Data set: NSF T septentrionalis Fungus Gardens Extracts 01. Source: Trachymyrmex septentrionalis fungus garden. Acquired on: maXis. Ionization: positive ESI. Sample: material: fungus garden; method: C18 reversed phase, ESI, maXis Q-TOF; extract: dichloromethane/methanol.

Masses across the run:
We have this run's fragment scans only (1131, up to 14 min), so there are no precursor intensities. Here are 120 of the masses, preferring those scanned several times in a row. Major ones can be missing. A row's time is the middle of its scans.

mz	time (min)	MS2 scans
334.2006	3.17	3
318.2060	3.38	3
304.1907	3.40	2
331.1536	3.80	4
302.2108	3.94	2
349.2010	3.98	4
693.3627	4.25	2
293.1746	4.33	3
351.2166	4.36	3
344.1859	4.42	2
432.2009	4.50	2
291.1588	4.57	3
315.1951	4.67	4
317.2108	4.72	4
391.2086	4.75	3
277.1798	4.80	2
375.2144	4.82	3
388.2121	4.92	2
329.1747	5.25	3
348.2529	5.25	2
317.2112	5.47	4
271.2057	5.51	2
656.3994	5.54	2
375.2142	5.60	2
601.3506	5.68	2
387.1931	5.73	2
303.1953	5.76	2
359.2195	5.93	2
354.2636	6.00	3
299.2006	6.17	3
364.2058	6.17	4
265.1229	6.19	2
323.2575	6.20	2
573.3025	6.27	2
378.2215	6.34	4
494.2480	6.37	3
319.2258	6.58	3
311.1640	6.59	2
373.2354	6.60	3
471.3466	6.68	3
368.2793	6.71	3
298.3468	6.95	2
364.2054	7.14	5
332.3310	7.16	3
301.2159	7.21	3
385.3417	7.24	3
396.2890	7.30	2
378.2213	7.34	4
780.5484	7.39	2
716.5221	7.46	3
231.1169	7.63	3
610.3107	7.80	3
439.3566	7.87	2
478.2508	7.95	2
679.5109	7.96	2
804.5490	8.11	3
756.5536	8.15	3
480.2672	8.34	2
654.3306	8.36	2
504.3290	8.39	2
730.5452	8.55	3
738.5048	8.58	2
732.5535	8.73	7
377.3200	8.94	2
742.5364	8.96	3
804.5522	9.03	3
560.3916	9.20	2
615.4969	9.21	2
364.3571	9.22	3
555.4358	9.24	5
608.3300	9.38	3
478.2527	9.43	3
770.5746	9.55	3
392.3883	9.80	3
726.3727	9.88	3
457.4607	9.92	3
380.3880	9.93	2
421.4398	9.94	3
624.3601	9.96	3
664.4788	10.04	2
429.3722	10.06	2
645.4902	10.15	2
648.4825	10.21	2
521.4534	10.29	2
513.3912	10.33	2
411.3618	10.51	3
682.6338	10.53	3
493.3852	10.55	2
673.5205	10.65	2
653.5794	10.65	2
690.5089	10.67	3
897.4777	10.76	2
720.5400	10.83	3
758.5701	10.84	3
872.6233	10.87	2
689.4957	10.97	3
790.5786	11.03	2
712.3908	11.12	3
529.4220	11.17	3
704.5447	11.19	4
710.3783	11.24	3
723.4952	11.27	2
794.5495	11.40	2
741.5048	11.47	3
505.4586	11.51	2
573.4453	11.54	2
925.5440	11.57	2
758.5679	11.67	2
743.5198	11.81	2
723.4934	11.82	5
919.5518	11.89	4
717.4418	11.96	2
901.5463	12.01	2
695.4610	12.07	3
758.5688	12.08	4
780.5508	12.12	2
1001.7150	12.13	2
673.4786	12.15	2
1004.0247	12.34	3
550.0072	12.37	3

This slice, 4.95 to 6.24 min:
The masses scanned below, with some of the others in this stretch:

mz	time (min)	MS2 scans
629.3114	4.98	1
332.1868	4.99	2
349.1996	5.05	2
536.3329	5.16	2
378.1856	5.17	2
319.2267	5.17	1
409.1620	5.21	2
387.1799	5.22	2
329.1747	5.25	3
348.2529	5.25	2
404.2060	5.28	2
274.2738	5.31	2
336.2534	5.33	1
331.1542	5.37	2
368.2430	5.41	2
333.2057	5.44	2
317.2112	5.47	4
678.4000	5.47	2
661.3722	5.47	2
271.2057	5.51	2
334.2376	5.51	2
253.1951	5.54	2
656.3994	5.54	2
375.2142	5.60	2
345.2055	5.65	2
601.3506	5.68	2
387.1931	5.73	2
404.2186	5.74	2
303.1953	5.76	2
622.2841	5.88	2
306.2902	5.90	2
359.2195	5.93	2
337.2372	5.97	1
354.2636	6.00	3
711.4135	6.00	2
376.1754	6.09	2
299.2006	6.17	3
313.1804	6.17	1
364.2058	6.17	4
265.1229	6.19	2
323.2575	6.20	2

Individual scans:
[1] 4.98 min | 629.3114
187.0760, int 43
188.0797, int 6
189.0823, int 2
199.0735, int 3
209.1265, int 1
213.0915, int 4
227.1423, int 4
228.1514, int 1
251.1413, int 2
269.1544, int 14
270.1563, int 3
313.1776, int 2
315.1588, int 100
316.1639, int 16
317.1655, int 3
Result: Ion formula C38H45O8+; adduct and structure open.
Peak assignments: 187.0760 = C12H11O2+; 213.0915 = C14H13O2+; 269.1544 = C18H21O2+; 315.1588 = C19H23O4+

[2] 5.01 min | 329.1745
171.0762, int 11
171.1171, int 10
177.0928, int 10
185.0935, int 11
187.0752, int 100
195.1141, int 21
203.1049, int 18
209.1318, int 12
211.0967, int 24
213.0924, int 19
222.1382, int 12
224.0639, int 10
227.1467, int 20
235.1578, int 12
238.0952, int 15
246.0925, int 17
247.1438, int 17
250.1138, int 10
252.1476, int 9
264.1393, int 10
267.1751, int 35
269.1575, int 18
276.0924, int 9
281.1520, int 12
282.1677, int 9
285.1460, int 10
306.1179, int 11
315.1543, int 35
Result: Ion formula C20H25O4+; adduct and structure open.

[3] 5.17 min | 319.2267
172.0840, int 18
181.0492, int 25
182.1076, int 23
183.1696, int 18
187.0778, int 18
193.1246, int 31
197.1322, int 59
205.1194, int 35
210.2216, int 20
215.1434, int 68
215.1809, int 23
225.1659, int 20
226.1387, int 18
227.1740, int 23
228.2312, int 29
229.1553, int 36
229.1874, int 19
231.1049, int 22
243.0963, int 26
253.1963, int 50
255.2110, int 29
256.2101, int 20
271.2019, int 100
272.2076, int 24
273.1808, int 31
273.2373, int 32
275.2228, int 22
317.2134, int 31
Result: Ion formula probably C20H31O3+. Some main peaks are unassigned, so the spectrum may be mixed.

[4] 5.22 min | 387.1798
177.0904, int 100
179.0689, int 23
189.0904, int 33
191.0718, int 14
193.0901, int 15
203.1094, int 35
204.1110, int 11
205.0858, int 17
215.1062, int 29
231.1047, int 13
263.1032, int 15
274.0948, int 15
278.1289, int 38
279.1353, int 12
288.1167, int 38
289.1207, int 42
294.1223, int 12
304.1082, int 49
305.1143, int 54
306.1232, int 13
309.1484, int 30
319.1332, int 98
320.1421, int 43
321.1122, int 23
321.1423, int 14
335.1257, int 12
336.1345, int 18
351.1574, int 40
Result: Likely formula C22H26O6 ([M+H]+, ion C22H27O6+).
Peak assignments: 177.0904 = C11H13O2+; 189.0904 = C12H13O2+; 205.0858 = C12H13O3+; 215.1062 = C14H15O2+; 278.1289 = C19H18O2+•; 289.1207 = C20H17O2+; 304.1082 = C20H16O3+•; 309.1484 = C20H21O3+; 319.1332 = C21H19O3+; 321.1122 = C20H17O4+; 336.1345 = C21H20O4+•; 351.1574 = C22H23O4+
Chance of each structure for C22H26O6 [M+H]+: Arctigenin methyl ether, COc1ccc(CC2COC(=O)C2Cc2ccc(OC)c(OC)c2)cc1OC: 0.10; none of these: 0.90

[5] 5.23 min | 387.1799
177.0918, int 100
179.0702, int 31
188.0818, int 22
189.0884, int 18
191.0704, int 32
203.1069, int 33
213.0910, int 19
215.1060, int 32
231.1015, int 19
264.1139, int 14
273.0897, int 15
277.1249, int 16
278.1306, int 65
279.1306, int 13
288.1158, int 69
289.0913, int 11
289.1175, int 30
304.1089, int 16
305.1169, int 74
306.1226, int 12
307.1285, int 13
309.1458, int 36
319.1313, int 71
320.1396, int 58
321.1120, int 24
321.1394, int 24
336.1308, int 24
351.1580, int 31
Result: Likely formula C22H26O6 ([M+H]+, ion C22H27O6+).
Peak assignments: 177.0918 = C11H13O2+; 179.0702 = C10H11O3+; 191.0704 = C11H11O3+; 203.1069 = C13H15O2+; 213.0910 = C14H13O2+; 215.1060 = C14H15O2+; 231.1015 = C14H15O3+; 264.1139 = C18H16O2+•; 273.0897 = C19H13O2+; 278.1306 = C19H18O2+•; 304.1089 = C20H16O3+•; 305.1169 = C20H17O3+; 319.1313 = C21H19O3+; 320.1396 = C21H20O3+•; 321.1120 = C20H17O4+; 351.1580 = C22H23O4+
Chance of each structure for C22H26O6 [M+H]+: Arctigenin methyl ether, COc1ccc(CC2COC(=O)C2Cc2ccc(OC)c(OC)c2)cc1OC: 0.10; none of these: 0.90

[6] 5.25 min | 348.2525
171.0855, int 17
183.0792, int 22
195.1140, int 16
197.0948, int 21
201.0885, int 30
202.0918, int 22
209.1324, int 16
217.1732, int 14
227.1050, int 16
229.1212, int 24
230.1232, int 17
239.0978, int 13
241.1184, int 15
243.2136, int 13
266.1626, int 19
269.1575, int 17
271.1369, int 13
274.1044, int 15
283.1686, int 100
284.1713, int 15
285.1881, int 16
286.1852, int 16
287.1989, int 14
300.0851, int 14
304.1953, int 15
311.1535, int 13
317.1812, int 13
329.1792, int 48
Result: Ion formula probably C21H34NO3+. Some main peaks are unassigned, so the spectrum may be mixed.

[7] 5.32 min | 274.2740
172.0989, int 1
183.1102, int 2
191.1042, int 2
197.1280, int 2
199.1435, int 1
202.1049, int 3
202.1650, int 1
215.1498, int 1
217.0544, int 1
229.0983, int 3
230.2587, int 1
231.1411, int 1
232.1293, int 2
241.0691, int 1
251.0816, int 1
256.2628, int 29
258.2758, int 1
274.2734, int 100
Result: Ion formula C16H36NO2+; adduct and structure open.
Peak assignments: 256.2628 = C16H34NO+; 274.2734 = precursor

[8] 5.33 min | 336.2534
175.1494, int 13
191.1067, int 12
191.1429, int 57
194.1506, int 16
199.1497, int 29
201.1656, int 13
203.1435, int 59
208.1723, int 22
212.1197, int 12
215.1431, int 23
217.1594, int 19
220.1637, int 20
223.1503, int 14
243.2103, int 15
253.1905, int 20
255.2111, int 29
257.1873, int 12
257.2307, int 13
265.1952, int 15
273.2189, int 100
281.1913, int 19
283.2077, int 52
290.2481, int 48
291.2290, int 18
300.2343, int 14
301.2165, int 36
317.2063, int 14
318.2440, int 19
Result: Ion formula C20H34NO3+; adduct and structure open.

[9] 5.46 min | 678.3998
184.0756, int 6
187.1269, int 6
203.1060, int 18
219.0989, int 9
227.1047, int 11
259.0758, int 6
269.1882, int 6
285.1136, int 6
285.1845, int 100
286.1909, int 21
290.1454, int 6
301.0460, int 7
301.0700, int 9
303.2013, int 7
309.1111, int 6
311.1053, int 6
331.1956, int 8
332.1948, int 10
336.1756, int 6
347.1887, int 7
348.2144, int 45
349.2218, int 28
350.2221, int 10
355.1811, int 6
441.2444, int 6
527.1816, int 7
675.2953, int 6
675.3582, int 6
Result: Ion formula probably C40H56NO8+.
Peak assignments: 184.0756 = C12H10NO+; 203.1060 = C13H15O2+; 259.0758 = C18H11O2+; 285.1845 = C19H25O2+; 301.0700 = C16H13O6+; 309.1111 = C19H17O4+; 311.1053 = C22H15O2+; 336.1756 = C25H22N+; 349.2218 = C17H33O7+

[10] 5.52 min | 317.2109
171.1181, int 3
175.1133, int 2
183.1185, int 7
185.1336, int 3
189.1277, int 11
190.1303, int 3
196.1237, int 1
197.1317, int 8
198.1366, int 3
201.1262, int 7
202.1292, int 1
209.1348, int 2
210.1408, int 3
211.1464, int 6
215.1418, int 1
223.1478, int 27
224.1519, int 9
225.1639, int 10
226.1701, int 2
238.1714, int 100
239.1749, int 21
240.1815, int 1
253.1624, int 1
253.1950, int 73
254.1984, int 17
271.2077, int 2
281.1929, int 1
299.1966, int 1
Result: Likely formula C20H28O3 ([M+H]+, ion C20H29O3+).
Peak assignments: 189.1277 = C13H17O+; 197.1317 = C15H17+; 223.1478 = C17H19+; 225.1639 = C17H21+; 238.1714 = C18H22+•; 253.1950 = C19H25+
Chance of each structure for C20H28O3 [M+H]+: CC(C)(O)c1ccc2c(c1)CCC1C(C)(C(=O)O)CCCC21C: 0.24; Majusanic acid E, CC(CO)c1ccc2c(c1)CCC1C(C)(C(=O)O)CCCC21C: 0.04; CC(C)c1ccc2c(c1)C(O)CC1C(C)(C(=O)O)CCCC21C: 0.04; none of these: 0.68

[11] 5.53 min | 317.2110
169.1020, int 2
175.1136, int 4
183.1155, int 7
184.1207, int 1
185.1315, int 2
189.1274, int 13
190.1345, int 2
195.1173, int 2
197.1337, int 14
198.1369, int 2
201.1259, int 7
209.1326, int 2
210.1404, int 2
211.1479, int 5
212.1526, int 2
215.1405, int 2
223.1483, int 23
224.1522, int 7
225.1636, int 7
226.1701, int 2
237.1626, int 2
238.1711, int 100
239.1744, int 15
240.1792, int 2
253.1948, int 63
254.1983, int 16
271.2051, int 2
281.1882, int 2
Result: Likely formula C20H28O3 ([M+H]+, ion C20H29O3+).
Peak assignments: 189.1274 = C13H17O+; 211.1479 = C16H19+; 223.1483 = C17H19+; 225.1636 = C17H21+; 238.1711 = C18H22+•; 253.1948 = C19H25+
Chance of each structure for C20H28O3 [M+H]+: CC(C)(O)c1ccc2c(c1)CCC1C(C)(C(=O)O)CCCC21C: 0.24; Majusanic acid E, CC(CO)c1ccc2c(c1)CCC1C(C)(C(=O)O)CCCC21C: 0.04; CC(C)c1ccc2c(c1)C(O)CC1C(C)(C(=O)O)CCCC21C: 0.04; none of these: 0.68

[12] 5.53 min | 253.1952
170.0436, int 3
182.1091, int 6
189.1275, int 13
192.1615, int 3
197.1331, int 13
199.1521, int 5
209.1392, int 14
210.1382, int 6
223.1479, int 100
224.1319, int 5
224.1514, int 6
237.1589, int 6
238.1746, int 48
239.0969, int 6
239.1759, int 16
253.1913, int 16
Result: Ion formula C19H25+; adduct and structure open. Possibly formed in the source.
Peak assignments: 197.1331 = C15H17+; 223.1479 = C17H19+

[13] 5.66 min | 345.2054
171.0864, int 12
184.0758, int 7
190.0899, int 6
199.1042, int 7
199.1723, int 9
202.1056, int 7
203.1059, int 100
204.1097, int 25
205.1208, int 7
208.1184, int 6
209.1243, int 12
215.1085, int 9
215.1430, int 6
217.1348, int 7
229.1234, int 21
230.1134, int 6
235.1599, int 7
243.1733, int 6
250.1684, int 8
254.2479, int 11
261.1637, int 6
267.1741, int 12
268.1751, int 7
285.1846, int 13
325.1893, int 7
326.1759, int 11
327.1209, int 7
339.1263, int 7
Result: Ion formula C21H29O4+; adduct and structure open.
Peak assignments: 203.1059 = C13H15O2+; 215.1430 = C15H19O+; 243.1733 = C17H23O+; 261.1637 = C20H21+; 267.1741 = C19H23O+; 285.1846 = C19H25O2+

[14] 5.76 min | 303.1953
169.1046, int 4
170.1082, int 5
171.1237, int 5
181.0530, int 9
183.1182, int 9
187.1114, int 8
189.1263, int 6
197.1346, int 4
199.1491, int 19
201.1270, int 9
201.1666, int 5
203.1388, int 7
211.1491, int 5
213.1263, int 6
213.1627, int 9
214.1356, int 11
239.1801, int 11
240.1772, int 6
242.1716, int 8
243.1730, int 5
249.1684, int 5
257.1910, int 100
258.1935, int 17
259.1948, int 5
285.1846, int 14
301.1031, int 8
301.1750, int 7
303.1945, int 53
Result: Likely formula C19H26O3 ([M+H]+, ion C19H27O3+).
Peak assignments: 187.1114 = C13H15O+; 189.1263 = C13H17O+; 201.1270 = C14H17O+; 213.1263 = C15H17O+; 213.1627 = C16H21+; 214.1356 = C15H18O+•; 239.1801 = C18H23+; 243.1730 = C17H23O+; 257.1910 = C18H25O+; 285.1846 = C19H25O2+; 303.1945 = precursor

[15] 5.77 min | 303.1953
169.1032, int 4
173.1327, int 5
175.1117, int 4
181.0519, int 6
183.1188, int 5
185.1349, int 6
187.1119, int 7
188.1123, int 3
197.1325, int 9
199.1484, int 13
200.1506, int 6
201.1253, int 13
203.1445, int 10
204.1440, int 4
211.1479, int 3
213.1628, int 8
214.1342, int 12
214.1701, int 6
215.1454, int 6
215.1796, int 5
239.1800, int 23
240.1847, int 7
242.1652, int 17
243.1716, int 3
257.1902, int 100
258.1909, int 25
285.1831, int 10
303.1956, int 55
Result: Likely formula C19H26O3 ([M+H]+, ion C19H27O3+).
Peak assignments: 173.1327 = C13H17+; 187.1119 = C13H15O+; 197.1325 = C15H17+; 199.1484 = C15H19+; 213.1628 = C16H21+; 214.1342 = C15H18O+•; 215.1796 = C16H23+; 239.1800 = C18H23+; 242.1652 = C17H22O+•; 257.1902 = C18H25O+; 303.1956 = precursor

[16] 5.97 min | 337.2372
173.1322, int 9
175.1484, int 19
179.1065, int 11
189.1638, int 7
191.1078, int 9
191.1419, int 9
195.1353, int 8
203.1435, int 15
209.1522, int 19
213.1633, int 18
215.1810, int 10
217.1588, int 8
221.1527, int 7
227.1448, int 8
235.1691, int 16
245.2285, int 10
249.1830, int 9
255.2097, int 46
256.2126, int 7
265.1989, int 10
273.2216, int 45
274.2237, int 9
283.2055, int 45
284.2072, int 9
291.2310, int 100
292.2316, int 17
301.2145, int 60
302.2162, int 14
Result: Likely formula C20H32O4 ([M+H]+, ion C20H33O4+).
Peak assignments: 173.1322 = C13H17+; 175.1484 = C13H19+; 179.1065 = C11H15O2+; 189.1638 = C14H21+; 203.1435 = C14H19O+; 217.1588 = C15H21O+; 221.1527 = C14H21O2+; 235.1691 = C15H23O2+; 255.2097 = C19H27+; 273.2216 = C19H29O+; 283.2055 = C20H27O+; 291.2310 = C19H31O2+; 301.2145 = C20H29O2+

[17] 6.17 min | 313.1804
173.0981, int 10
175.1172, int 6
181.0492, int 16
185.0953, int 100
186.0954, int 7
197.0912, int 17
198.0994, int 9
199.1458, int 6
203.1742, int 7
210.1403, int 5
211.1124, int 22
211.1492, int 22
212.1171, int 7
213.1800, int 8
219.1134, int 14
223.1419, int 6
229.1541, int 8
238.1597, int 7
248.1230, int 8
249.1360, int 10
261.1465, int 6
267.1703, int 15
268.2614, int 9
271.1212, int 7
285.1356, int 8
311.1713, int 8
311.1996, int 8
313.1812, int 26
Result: Ion formula C20H25O3+; adduct and structure open.
Peak assignments: 185.0953 = C13H13O+; 211.1124 = C15H15O+; 313.1812 = precursor
Chance of each structure for C20H26O4 [M+H-H2O]+: 15-Hydroxy-7-oxodehydroabietic acid, CC(C)(O)c1ccc2c(c1)C(=O)CC1C(C)(C(=O)O)CCCC21C: 0.14; none of these: 0.86

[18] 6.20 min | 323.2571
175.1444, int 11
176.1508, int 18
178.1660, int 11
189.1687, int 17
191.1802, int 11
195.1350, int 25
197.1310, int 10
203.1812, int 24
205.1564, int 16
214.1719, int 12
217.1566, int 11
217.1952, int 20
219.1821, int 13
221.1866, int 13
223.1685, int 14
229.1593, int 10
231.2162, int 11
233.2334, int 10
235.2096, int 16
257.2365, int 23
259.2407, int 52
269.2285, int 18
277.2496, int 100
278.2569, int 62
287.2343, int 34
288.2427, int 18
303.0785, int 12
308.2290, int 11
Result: Ion formula probably C20H35O3+.

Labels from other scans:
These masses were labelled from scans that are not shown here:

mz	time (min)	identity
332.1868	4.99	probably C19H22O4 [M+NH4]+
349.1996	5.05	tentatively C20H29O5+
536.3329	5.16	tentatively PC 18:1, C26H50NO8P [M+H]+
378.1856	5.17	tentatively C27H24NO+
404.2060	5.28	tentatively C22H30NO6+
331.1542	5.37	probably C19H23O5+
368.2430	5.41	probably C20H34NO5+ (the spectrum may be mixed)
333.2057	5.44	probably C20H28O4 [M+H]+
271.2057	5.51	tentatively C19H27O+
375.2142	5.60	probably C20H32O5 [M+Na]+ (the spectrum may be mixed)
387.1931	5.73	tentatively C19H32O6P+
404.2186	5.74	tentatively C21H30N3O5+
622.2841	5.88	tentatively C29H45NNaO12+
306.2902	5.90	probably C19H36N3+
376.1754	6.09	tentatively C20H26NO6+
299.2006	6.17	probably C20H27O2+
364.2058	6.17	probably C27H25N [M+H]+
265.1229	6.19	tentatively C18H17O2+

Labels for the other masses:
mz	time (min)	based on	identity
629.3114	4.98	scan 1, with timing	probably [2M+H]+ of the molecule that gives 332.1868 (C19H22O4)
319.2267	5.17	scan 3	tentatively C20H31O3+ (the spectrum may be mixed)
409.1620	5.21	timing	probably [M+Na]+ of the molecule that gives 387.1799 (C22H26O6)
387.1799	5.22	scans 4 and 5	probably C22H26O6 [M+H]+
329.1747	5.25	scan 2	probably C20H25O4+
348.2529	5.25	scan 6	tentatively C21H34NO3+ (the spectrum may be mixed)
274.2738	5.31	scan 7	C16H36NO2+
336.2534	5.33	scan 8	probably C20H34NO3+
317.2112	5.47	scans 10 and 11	probably C20H28O3 [M+H]+
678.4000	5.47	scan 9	tentatively C40H56NO8+
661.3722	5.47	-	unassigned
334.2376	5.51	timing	probably [M+NH4]+ of the molecule that gives 317.2112 (C20H28O3)
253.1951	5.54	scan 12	probably C19H25+
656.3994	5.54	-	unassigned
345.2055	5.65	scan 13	C21H29O4+
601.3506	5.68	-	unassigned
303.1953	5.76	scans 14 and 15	probably C19H26O3 [M+H]+
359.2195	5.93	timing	probably [M+Na]+ of the molecule that gives 337.2372 (C20H32O4)
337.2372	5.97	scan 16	probably C20H32O4 [M+H]+
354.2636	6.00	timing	probably [M+NH4]+ of the molecule that gives 337.2372 (C20H32O4)
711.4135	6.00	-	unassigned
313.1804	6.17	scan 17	C20H25O3+
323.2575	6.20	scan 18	tentatively C20H35O3+

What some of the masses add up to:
- At 4.99 min, 2 masses probably come from one molecule, C19H22O4: 332.1868 [M+NH4]+ and 629.3114 [2M+H]+.
- At 5.22 min, 2 masses probably come from one molecule, C22H26O6: 387.1799 [M+H]+ and 409.1620 [M+Na]+.
- At 5.47 min, 2 masses probably come from one molecule, C20H28O3: 317.2112 [M+H]+ and 334.2376 [M+NH4]+.
- At 5.97 min, 3 masses probably come from one molecule, C20H32O4: 337.2372 [M+H]+, 359.2195 [M+Na]+ and 354.2636 [M+NH4]+.